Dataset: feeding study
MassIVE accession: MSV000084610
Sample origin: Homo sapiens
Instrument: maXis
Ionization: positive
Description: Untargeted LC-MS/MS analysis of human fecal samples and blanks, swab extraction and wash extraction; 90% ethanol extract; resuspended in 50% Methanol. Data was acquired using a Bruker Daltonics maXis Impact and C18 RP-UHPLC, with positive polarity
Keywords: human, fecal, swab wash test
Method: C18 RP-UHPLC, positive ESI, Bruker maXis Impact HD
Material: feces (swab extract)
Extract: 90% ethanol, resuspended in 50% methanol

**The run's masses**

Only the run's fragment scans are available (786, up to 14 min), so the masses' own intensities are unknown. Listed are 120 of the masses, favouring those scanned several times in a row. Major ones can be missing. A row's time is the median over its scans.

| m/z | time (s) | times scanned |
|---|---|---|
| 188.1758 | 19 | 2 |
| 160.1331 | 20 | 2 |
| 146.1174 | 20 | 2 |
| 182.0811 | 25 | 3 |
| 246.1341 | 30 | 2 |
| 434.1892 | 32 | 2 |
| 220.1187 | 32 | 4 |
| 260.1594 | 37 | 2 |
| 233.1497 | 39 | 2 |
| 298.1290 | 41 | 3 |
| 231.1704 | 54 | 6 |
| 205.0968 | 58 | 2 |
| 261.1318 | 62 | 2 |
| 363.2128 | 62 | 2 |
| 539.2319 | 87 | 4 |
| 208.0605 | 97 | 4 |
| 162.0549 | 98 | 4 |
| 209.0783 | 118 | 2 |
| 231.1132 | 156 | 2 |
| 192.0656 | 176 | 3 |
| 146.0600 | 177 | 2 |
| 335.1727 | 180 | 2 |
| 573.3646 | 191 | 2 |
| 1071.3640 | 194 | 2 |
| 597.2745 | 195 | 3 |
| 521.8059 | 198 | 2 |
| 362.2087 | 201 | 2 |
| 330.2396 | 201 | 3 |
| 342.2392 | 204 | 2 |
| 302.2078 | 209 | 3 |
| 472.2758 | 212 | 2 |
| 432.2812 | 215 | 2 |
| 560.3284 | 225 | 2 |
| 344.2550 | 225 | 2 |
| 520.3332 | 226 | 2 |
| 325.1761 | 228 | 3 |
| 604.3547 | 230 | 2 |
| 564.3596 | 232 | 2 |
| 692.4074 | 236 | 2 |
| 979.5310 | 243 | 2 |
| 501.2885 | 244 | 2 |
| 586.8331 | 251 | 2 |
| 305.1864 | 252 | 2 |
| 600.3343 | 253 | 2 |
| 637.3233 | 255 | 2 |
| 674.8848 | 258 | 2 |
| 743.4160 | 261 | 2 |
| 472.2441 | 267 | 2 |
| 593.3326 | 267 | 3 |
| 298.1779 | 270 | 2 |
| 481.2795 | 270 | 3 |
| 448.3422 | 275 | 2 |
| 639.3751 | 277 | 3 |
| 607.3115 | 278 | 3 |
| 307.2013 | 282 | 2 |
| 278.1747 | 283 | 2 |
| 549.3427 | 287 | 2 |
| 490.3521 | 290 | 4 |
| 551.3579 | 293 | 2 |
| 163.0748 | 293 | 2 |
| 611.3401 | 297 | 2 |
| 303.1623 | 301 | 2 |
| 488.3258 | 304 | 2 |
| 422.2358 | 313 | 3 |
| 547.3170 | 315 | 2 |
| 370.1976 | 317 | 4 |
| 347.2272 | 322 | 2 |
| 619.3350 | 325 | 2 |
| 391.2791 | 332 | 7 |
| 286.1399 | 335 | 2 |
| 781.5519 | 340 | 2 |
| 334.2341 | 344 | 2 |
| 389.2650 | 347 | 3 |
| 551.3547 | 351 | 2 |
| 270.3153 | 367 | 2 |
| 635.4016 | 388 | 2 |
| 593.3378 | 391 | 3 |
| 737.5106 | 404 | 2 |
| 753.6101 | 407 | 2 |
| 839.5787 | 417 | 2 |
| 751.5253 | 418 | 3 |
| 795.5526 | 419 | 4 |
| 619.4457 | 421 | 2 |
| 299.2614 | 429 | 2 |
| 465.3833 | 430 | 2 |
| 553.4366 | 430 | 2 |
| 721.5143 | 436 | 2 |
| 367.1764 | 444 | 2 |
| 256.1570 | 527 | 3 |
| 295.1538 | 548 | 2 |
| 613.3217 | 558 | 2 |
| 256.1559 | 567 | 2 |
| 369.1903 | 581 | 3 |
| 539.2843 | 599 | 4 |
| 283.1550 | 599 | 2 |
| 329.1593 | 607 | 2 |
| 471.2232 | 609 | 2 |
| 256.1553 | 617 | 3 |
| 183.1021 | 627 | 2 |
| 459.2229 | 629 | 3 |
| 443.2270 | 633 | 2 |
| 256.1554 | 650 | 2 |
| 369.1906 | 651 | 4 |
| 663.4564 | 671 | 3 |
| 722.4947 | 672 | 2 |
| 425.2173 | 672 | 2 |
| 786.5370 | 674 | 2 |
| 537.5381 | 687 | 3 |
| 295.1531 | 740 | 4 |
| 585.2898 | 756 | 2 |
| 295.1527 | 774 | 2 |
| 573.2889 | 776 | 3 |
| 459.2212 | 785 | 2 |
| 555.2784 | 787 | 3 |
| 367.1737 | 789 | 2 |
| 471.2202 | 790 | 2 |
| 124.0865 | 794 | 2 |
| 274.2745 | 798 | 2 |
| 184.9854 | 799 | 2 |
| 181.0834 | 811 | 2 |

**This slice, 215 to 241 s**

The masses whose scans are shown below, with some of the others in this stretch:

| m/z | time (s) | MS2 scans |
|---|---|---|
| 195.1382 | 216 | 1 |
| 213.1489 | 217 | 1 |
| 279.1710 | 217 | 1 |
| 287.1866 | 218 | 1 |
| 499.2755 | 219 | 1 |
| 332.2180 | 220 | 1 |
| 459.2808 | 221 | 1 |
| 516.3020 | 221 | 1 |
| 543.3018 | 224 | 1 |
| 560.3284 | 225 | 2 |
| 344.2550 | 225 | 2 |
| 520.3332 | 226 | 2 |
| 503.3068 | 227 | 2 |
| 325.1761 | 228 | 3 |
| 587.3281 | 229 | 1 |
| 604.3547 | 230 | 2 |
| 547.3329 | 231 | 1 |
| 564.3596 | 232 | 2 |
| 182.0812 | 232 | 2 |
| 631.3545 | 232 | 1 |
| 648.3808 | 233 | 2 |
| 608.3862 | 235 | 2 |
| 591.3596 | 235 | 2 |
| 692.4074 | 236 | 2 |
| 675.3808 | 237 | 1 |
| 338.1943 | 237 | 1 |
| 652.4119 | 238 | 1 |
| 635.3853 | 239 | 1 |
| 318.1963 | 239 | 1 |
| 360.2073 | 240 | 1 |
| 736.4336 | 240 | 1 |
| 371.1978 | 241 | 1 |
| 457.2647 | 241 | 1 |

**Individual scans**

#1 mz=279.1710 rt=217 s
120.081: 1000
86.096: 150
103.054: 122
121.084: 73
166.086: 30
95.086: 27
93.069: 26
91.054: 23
Assigned ions: 120.081 C8H10N+, 103.054 C8H7+, 86.096 C5H12N+. [M+H]+ of C15H22N2O3; a weak lead is H-Leu-Phe-OH, CC(C)CC(N)C(=O)NC(Cc1ccccc1)C(=O)O or something close to it.
Possible structures for C15H22N2O3 [M+H]+ (probability): 0.30 H-Leu-Phe-OH, CC(C)CC(N)C(=O)NC(Cc1ccccc1)C(=O)O | 0.11 Phenylalanylisoleucine, CCC(C)C(NC(=O)C(N)Cc1ccccc1)C(=O)O | 0.08 H-Ile-Phe, CCC(C)C(N)C(=O)NC(Cc1ccccc1)C(=O)O | 0.03 H-Phe-Leu-OH, CC(C)CC(NC(=O)C(N)Cc1ccccc1)C(=O)O | 0.48 not listed

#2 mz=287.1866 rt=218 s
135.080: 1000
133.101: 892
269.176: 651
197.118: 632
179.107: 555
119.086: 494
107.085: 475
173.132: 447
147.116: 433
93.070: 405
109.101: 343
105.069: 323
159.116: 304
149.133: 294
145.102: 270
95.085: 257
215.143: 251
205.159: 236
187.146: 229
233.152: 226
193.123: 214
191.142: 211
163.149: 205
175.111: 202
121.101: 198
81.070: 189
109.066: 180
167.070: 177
Assigned ions: 135.080 C9H11O+, 133.101 C10H13+. Ion C15H27O5+, likely [M+H]+ of C15H26O5; structure open.

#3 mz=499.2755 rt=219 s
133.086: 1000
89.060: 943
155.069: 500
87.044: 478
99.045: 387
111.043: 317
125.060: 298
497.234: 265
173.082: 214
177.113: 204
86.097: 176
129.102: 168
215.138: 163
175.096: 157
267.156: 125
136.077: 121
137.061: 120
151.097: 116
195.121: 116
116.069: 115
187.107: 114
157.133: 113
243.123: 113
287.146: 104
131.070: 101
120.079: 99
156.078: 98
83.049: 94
Low-mass fragments fit 116.069 C5H10NO2+, 99.045 C5H7O2+, 89.060 C4H9O2+, 87.044 C4H7O2+, 86.097 C5H12N+. Often a marker: 89.060 (polyethylene glycol unit), 86.097 (leucine or isoleucine immonium); isomers are possible.

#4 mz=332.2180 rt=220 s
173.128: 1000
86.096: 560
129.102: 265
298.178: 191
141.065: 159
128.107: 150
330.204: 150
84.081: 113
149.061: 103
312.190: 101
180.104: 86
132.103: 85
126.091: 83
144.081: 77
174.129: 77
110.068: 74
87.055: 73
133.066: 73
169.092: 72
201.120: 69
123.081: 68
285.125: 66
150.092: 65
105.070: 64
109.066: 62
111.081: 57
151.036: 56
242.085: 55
Assigned ions: 173.128 C8H17N2O2+, 86.096 C5H12N+. Ion formula probably C15H30N3O5+.
Possible structures for C15H29N3O5 [M+H]+ (probability): 0.21 Ser-Ile-Ile, CCC(C)C(NC(=O)C(NC(=O)C(N)CO)C(C)CC)C(=O)O | 0.11 Ser-Leu-Ile, CCC(C)C(NC(=O)C(CC(C)C)NC(=O)C(N)CO)C(=O)O | 0.10 Ser-Ile-Leu, CCC(C)C(NC(=O)C(N)CO)C(=O)NC(CC(C)C)C(=O)O | 0.10 Ser-Leu-Leu, CC(C)CC(NC(=O)C(CC(C)C)NC(=O)C(N)CO)C(=O)O | 0.07 Thr-Val-Ile, CCC(C)C(NC(=O)C(NC(=O)C(N)C(C)O)C(C)C)C(=O)O | 0.41 not listed

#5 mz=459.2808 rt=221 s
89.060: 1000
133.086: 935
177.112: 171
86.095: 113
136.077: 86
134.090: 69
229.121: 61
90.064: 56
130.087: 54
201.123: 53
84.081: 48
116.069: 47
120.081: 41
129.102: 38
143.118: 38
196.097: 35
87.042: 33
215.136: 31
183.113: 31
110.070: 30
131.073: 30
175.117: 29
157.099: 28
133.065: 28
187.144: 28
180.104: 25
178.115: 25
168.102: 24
Low-mass fragments fit 130.087 C6H12NO2+, 89.060 C4H9O2+, 86.095 C5H12N+. Often a marker: 89.060 (polyethylene glycol unit); isomers are possible.

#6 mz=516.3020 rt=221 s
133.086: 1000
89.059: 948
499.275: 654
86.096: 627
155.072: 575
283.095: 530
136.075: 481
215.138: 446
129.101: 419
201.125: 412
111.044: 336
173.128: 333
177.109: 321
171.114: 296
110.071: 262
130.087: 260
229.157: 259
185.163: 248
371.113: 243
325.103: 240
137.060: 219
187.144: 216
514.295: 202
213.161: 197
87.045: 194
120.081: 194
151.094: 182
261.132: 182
Losses from the precursor: NH3 to 499.275. Low-mass fragments fit 120.081 C8H10N+, 89.059 C4H9O2+, 87.045 C4H7O2+, 86.096 C5H12N+. Often a marker: 120.081 (phenylalanine immonium), 89.059 (polyethylene glycol unit), 86.096 (leucine or isoleucine immonium); isomers are possible.

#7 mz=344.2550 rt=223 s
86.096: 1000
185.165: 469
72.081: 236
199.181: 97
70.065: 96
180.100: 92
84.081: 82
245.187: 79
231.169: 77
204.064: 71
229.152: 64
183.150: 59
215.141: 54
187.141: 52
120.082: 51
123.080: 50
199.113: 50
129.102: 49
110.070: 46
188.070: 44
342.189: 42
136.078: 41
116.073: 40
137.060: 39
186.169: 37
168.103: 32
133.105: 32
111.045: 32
Fragment formulas: 199.181 C11H23N2O+, 185.165 C10H21N2O+, 86.096 C5H12N+, 72.081 C4H10N+. Ion C17H34N3O4+, likely [M+H]+ of C17H33N3O4; structure open.

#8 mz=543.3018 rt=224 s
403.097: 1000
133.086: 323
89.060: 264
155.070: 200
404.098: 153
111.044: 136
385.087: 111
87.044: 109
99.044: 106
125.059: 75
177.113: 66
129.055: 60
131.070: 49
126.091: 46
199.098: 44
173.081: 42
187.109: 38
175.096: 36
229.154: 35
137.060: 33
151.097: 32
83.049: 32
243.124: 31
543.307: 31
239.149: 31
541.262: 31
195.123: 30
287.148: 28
Ion formula probably C24H47O13+. This ion alone may not settle the call. Much of the strong signal is not assigned to this ion.

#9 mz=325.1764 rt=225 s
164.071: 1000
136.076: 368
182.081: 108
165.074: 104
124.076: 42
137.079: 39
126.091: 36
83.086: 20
Ion formula probably C16H25N2O5+. This spectrum alone may not be enough to confirm it.

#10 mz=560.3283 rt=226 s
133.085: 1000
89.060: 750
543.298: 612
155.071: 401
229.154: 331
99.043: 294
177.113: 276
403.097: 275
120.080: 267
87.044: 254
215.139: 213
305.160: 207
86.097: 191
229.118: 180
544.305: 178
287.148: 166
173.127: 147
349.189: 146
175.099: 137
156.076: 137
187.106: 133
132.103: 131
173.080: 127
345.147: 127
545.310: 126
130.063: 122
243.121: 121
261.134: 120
Losses from the precursor: NH3 to 543.298. Fragment formulas: 543.298 C24H47O13+, 177.113 C8H17O4+, 155.071 C8H11O3+, 133.085 C6H13O3+, 99.043 C5H7O2+, 89.060 C4H9O2+. Ion formula probably C24H50NO13+.

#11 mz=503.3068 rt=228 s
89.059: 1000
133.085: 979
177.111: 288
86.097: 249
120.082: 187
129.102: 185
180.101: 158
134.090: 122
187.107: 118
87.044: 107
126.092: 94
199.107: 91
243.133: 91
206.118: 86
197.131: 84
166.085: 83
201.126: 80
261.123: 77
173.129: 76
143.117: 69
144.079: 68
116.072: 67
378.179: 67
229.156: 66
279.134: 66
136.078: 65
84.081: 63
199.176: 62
Low-mass fragments fit 120.082 C8H10N+, 116.072 C5H10NO2+, 89.059 C4H9O2+, 87.044 C4H7O2+, 86.097 C5H12N+. Often a marker: 120.082 (phenylalanine immonium), 89.059 (polyethylene glycol unit), 86.097 (leucine or isoleucine immonium); isomers are possible.

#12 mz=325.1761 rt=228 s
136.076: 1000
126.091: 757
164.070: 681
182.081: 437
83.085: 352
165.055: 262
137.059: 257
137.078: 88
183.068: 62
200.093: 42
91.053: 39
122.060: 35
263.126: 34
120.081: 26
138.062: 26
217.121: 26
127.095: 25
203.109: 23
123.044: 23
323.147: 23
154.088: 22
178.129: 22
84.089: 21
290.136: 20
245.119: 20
Ion formula probably C16H25N2O5+. This ion alone may not settle the call.

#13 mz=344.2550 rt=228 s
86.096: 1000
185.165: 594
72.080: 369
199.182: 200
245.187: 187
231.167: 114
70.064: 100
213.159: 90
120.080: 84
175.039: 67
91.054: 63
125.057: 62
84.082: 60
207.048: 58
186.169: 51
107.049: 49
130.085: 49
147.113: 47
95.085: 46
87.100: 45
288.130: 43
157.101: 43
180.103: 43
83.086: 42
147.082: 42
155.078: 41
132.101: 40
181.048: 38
Fragments: 185.165 C10H21N2O+, 86.096 C5H12N+, 72.080 C4H10N+. Ion C17H34N3O4+, likely [M+H]+ of C17H33N3O4; structure open.
Possible structures for C17H33N3O4 [M+H]+ (probability): 0.06 Val-Ile-Ile, CCC(C)C(NC(=O)C(NC(=O)C(N)C(C)C)C(C)CC)C(=O)O | 0.04 Val-Ile-Leu, CCC(C)C(NC(=O)C(N)C(C)C)C(=O)NC(CC(C)C)C(=O)O | 0.03 Val-Leu-Ile, CCC(C)C(NC(=O)C(CC(C)C)NC(=O)C(N)C(C)C)C(=O)O | 0.87 not listed

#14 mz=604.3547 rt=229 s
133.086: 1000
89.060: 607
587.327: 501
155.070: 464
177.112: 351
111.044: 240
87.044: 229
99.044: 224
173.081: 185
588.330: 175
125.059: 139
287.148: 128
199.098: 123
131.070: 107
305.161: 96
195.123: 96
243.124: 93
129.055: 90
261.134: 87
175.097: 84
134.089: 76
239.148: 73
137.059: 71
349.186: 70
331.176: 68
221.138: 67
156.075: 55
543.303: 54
Ion C26H54NO14+, likely [M+NH4]+ of C26H50O14; structure open.

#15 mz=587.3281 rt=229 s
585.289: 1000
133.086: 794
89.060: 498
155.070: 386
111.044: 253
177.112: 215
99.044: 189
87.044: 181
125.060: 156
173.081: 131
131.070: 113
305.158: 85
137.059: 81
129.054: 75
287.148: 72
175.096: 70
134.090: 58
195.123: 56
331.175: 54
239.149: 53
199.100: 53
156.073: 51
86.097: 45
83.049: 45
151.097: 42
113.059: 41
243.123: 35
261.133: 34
Comes out with scan 14, and the two masses fit one molecule, C26H50O14, as [M+NH4]+ there and [M+H]+ here. That would make the ion C26H51O14+.
Possible structures for C26H50O14 [M+H]+ (probability): 0.08 OCCOCCOCCOCCOCCOC1COC2C(OCCOCCOCCOCCOCCO)COC12 (in silico) | 0.05 O=C(CCCCC(=O)OCCOCCOCCOCCOCCO)OCCOCCOCCOCCOCCO (in silico) | 0.87 not listed

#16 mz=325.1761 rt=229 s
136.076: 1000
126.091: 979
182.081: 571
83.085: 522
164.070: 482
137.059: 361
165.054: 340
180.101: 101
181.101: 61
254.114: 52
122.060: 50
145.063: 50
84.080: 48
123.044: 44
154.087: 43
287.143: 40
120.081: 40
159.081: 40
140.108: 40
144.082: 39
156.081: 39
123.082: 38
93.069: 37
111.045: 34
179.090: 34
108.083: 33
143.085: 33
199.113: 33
Ion formula probably C16H25N2O5+.

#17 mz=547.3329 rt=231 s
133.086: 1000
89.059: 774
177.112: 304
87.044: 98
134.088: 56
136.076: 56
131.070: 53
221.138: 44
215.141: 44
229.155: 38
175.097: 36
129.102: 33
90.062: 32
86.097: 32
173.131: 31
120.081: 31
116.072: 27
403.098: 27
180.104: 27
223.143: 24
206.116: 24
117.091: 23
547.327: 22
Peaks explained: 177.112 C8H17O4+, 133.086 C6H13O3+, 89.059 C4H9O2+, 87.044 C4H7O2+. [M+H]+ of C24H50O13; best candidate, uncertain: dodecaethylene glycol, OCCOCCOCCOCCOCCOCCOCCOCCOCCOCCOCCOCCO.
Possible structures for C24H50O13 [M+H]+ (probability): 0.68 dodecaethylene glycol, OCCOCCOCCOCCOCCOCCOCCOCCOCCOCCOCCOCCO | 0.32 not listed

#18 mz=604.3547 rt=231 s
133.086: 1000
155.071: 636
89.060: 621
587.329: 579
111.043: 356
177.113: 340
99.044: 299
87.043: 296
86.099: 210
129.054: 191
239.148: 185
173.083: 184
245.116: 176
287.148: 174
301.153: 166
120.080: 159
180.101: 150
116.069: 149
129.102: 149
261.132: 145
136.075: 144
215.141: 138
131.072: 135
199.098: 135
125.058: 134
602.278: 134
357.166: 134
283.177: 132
Losses from the precursor: NH3 to 587.329. Assigned product ions: 587.329 C26H51O14+, 177.113 C8H17O4+, 155.071 C8H11O3+, 133.086 C6H13O3+, 111.043 C6H7O2+, 89.060 C4H9O2+. Ion C26H54NO14+, likely [M+NH4]+ of C26H50O14; structure open.

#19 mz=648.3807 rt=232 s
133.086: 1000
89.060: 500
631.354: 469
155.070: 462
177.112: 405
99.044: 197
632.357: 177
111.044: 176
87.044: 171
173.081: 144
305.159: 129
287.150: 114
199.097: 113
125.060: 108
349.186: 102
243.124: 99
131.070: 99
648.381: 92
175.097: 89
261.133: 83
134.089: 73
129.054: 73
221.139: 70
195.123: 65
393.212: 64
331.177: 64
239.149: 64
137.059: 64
Ion C28H58NO15+, likely [M+NH4]+ of C28H54O15; structure open.
Possible structures for C28H54O15 [M+NH4]+ (probability): 0.08 OCCOCCOCCOCCOCCOCCOC1COC2C(OCCOCCOCCOCCOCCO)COC12 (in silico) | 0.05 O=C(O)CCCCC(=O)OCCOCCOCCOCCOCCOCCOCCOCCOCCOCCOCCO | 0.87 not listed

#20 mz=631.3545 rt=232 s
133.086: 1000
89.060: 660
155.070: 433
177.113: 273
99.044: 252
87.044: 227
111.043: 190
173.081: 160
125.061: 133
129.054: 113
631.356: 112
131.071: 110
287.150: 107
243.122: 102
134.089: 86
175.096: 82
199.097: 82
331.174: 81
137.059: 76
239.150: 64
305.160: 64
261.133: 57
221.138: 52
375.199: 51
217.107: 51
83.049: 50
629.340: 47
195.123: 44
Elutes with scan 19, and the two masses fit one molecule, C28H54O15, as [M+NH4]+ there and [M+H]+ here. So this ion is probably C28H55O15+.
Possible structures for C28H54O15 [M+H]+ (probability): 0.05 OCCOCCOCCOCCOCCOCCOC1COC2C(OCCOCCOCCOCCOCCO)COC12 (in silico) | 0.04 O=C(O)CCCCC(=O)OCCOCCOCCOCCOCCOCCOCCOCCOCCOCCOCCO | 0.03 O=C(CCCCC(=O)OCCOCCOCCOCCOCCOCCO)OCCOCCOCCOCCOCCO (in silico) | 0.88 not listed

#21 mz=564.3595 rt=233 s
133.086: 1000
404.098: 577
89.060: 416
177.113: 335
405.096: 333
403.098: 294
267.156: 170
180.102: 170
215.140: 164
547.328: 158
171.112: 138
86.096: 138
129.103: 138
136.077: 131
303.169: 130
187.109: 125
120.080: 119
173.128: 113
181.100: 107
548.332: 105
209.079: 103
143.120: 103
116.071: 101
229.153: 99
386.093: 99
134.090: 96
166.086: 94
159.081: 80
Elutes with scan 17, and together they fit one molecule, C24H50O13, as [M+H]+ there and [M+NH4]+ here. Likely dodecaethylene glycol, OCCOCCOCCOCCOCCOCCOCCOCCOCCOCCOCCOCCO (C24H50O13, [M+NH4]+). Likely class: Organooxygen compounds.
Possible structures for C24H50O13 [M+NH4]+ (probability): 0.81 dodecaethylene glycol, OCCOCCOCCOCCOCCOCCOCCOCCOCCOCCOCCOCCO | 0.05 COC(COCCOCCOCCOCCOCCOCCOCCOCCOCCOCCO)OC | 0.14 not listed

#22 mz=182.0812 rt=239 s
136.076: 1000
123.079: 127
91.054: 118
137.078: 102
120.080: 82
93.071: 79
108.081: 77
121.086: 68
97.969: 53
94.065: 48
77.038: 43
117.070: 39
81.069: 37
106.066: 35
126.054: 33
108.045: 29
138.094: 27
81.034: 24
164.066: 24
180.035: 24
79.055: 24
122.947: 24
Losses from the precursor: CH2O2 to 136.076. Ion C9H12NO3+, likely [M+H]+ of C9H11NO3; structure open.

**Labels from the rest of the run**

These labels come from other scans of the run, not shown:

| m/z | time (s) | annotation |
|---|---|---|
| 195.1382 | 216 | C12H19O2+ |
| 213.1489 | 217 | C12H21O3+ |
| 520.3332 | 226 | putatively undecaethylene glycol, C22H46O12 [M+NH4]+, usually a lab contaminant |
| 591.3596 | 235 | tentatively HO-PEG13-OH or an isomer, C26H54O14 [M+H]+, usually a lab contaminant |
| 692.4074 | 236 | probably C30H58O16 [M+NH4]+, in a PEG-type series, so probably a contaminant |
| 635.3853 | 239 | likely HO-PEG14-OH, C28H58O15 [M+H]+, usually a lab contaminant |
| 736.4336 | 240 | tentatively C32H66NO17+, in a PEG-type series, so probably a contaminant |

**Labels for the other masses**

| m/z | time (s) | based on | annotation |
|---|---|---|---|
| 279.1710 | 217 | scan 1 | tentatively H-Leu-Phe-OH or an isomer, C15H22N2O3 [M+H]+ |
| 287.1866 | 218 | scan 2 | probably C15H26O5 [M+H]+ |
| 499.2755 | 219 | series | probably an ethoxylated polymer, in a series 44.026 Da apart in neutral mass |
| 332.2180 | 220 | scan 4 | tentatively C15H30N3O5+ |
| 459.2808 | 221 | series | probably an ethoxylated polymer, in a series 44.026 Da apart in neutral mass |
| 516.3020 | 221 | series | probably an ethoxylated polymer, in a series 44.026 Da apart in neutral mass |
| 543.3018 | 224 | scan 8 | tentatively C24H47O13+ (the spectrum may be mixed), in a PEG-type series, so probably a contaminant |
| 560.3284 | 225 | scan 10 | tentatively C24H50NO13+, in a PEG-type series, so probably a contaminant |
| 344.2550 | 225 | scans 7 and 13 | probably C17H33N3O4 [M+H]+ |
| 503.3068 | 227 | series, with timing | probably [M+H]+ of the molecule that gives 520.3332 (putatively undecaethylene glycol), usually a lab contaminant |
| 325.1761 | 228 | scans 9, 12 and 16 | tentatively C16H25N2O5+ |
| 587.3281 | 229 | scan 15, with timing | probably [M+H]+ of the molecule that gives 604.3547 (C26H50O14), in a PEG-type series, so probably a contaminant |
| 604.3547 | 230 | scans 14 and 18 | probably C26H50O14 [M+NH4]+, in a PEG-type series, so probably a contaminant |
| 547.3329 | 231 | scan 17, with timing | probably [M+H]+ of the molecule that gives 564.3596 (likely dodecaethylene glycol), usually a lab contaminant |
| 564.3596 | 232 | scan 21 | likely dodecaethylene glycol, C24H50O13 [M+NH4]+, usually a lab contaminant |
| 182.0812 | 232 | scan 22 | probably C9H11NO3 [M+H]+ |
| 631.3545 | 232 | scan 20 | probably C28H54O15 [M+H]+, in a PEG-type series, so probably a contaminant |
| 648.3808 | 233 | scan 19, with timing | probably [M+NH4]+ of the molecule that gives 631.3545 (C28H54O15), in a PEG-type series, so probably a contaminant |
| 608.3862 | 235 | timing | probably [M+NH4]+ of the molecule that gives 591.3596 (tentatively HO-PEG13-OH or an isomer), usually a lab contaminant |
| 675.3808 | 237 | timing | probably [M+H]+ of the molecule that gives 692.4074 (C30H58O16), in a PEG-type series, so probably a contaminant |
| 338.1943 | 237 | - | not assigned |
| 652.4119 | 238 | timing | probably [M+NH4]+ of the molecule that gives 635.3853 (likely HO-PEG14-OH), usually a lab contaminant |
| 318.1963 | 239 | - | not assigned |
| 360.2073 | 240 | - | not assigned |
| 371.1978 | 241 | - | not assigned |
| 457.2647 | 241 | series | probably an ethoxylated polymer, in a series 44.026 Da apart in neutral mass |

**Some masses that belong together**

- At 226 s, 2 masses probably come from one molecule, putatively undecaethylene glycol (C22H46O12), usually a lab contaminant: 520.3332 [M+NH4]+ and 503.3068 [M+H]+.
- At 230 s, 2 masses probably come from one molecule, C26H50O14, in a PEG-type series, so probably a contaminant: 604.3547 [M+NH4]+ and 587.3281 [M+H]+.
- At 232 s, 2 masses probably come from one molecule, likely dodecaethylene glycol (C24H50O13), usually a lab contaminant: 564.3596 [M+NH4]+ and 547.3329 [M+H]+.
- At 232 s, 2 masses probably come from one molecule, C28H54O15, in a PEG-type series, so probably a contaminant: 631.3545 [M+H]+ and 648.3808 [M+NH4]+.
- At 235 s, 2 masses probably come from one molecule, tentatively HO-PEG13-OH or an isomer (C26H54O14), usually a lab contaminant: 591.3596 [M+H]+ and 608.3862 [M+NH4]+.
- At 236 s, 2 masses probably come from one molecule, C30H58O16, in a PEG-type series, so probably a contaminant: 692.4074 [M+NH4]+ and 675.3808 [M+H]+.
- At 239 s, 2 masses probably come from one molecule, likely HO-PEG14-OH (C28H58O15), usually a lab contaminant: 635.3853 [M+H]+ and 652.4119 [M+NH4]+.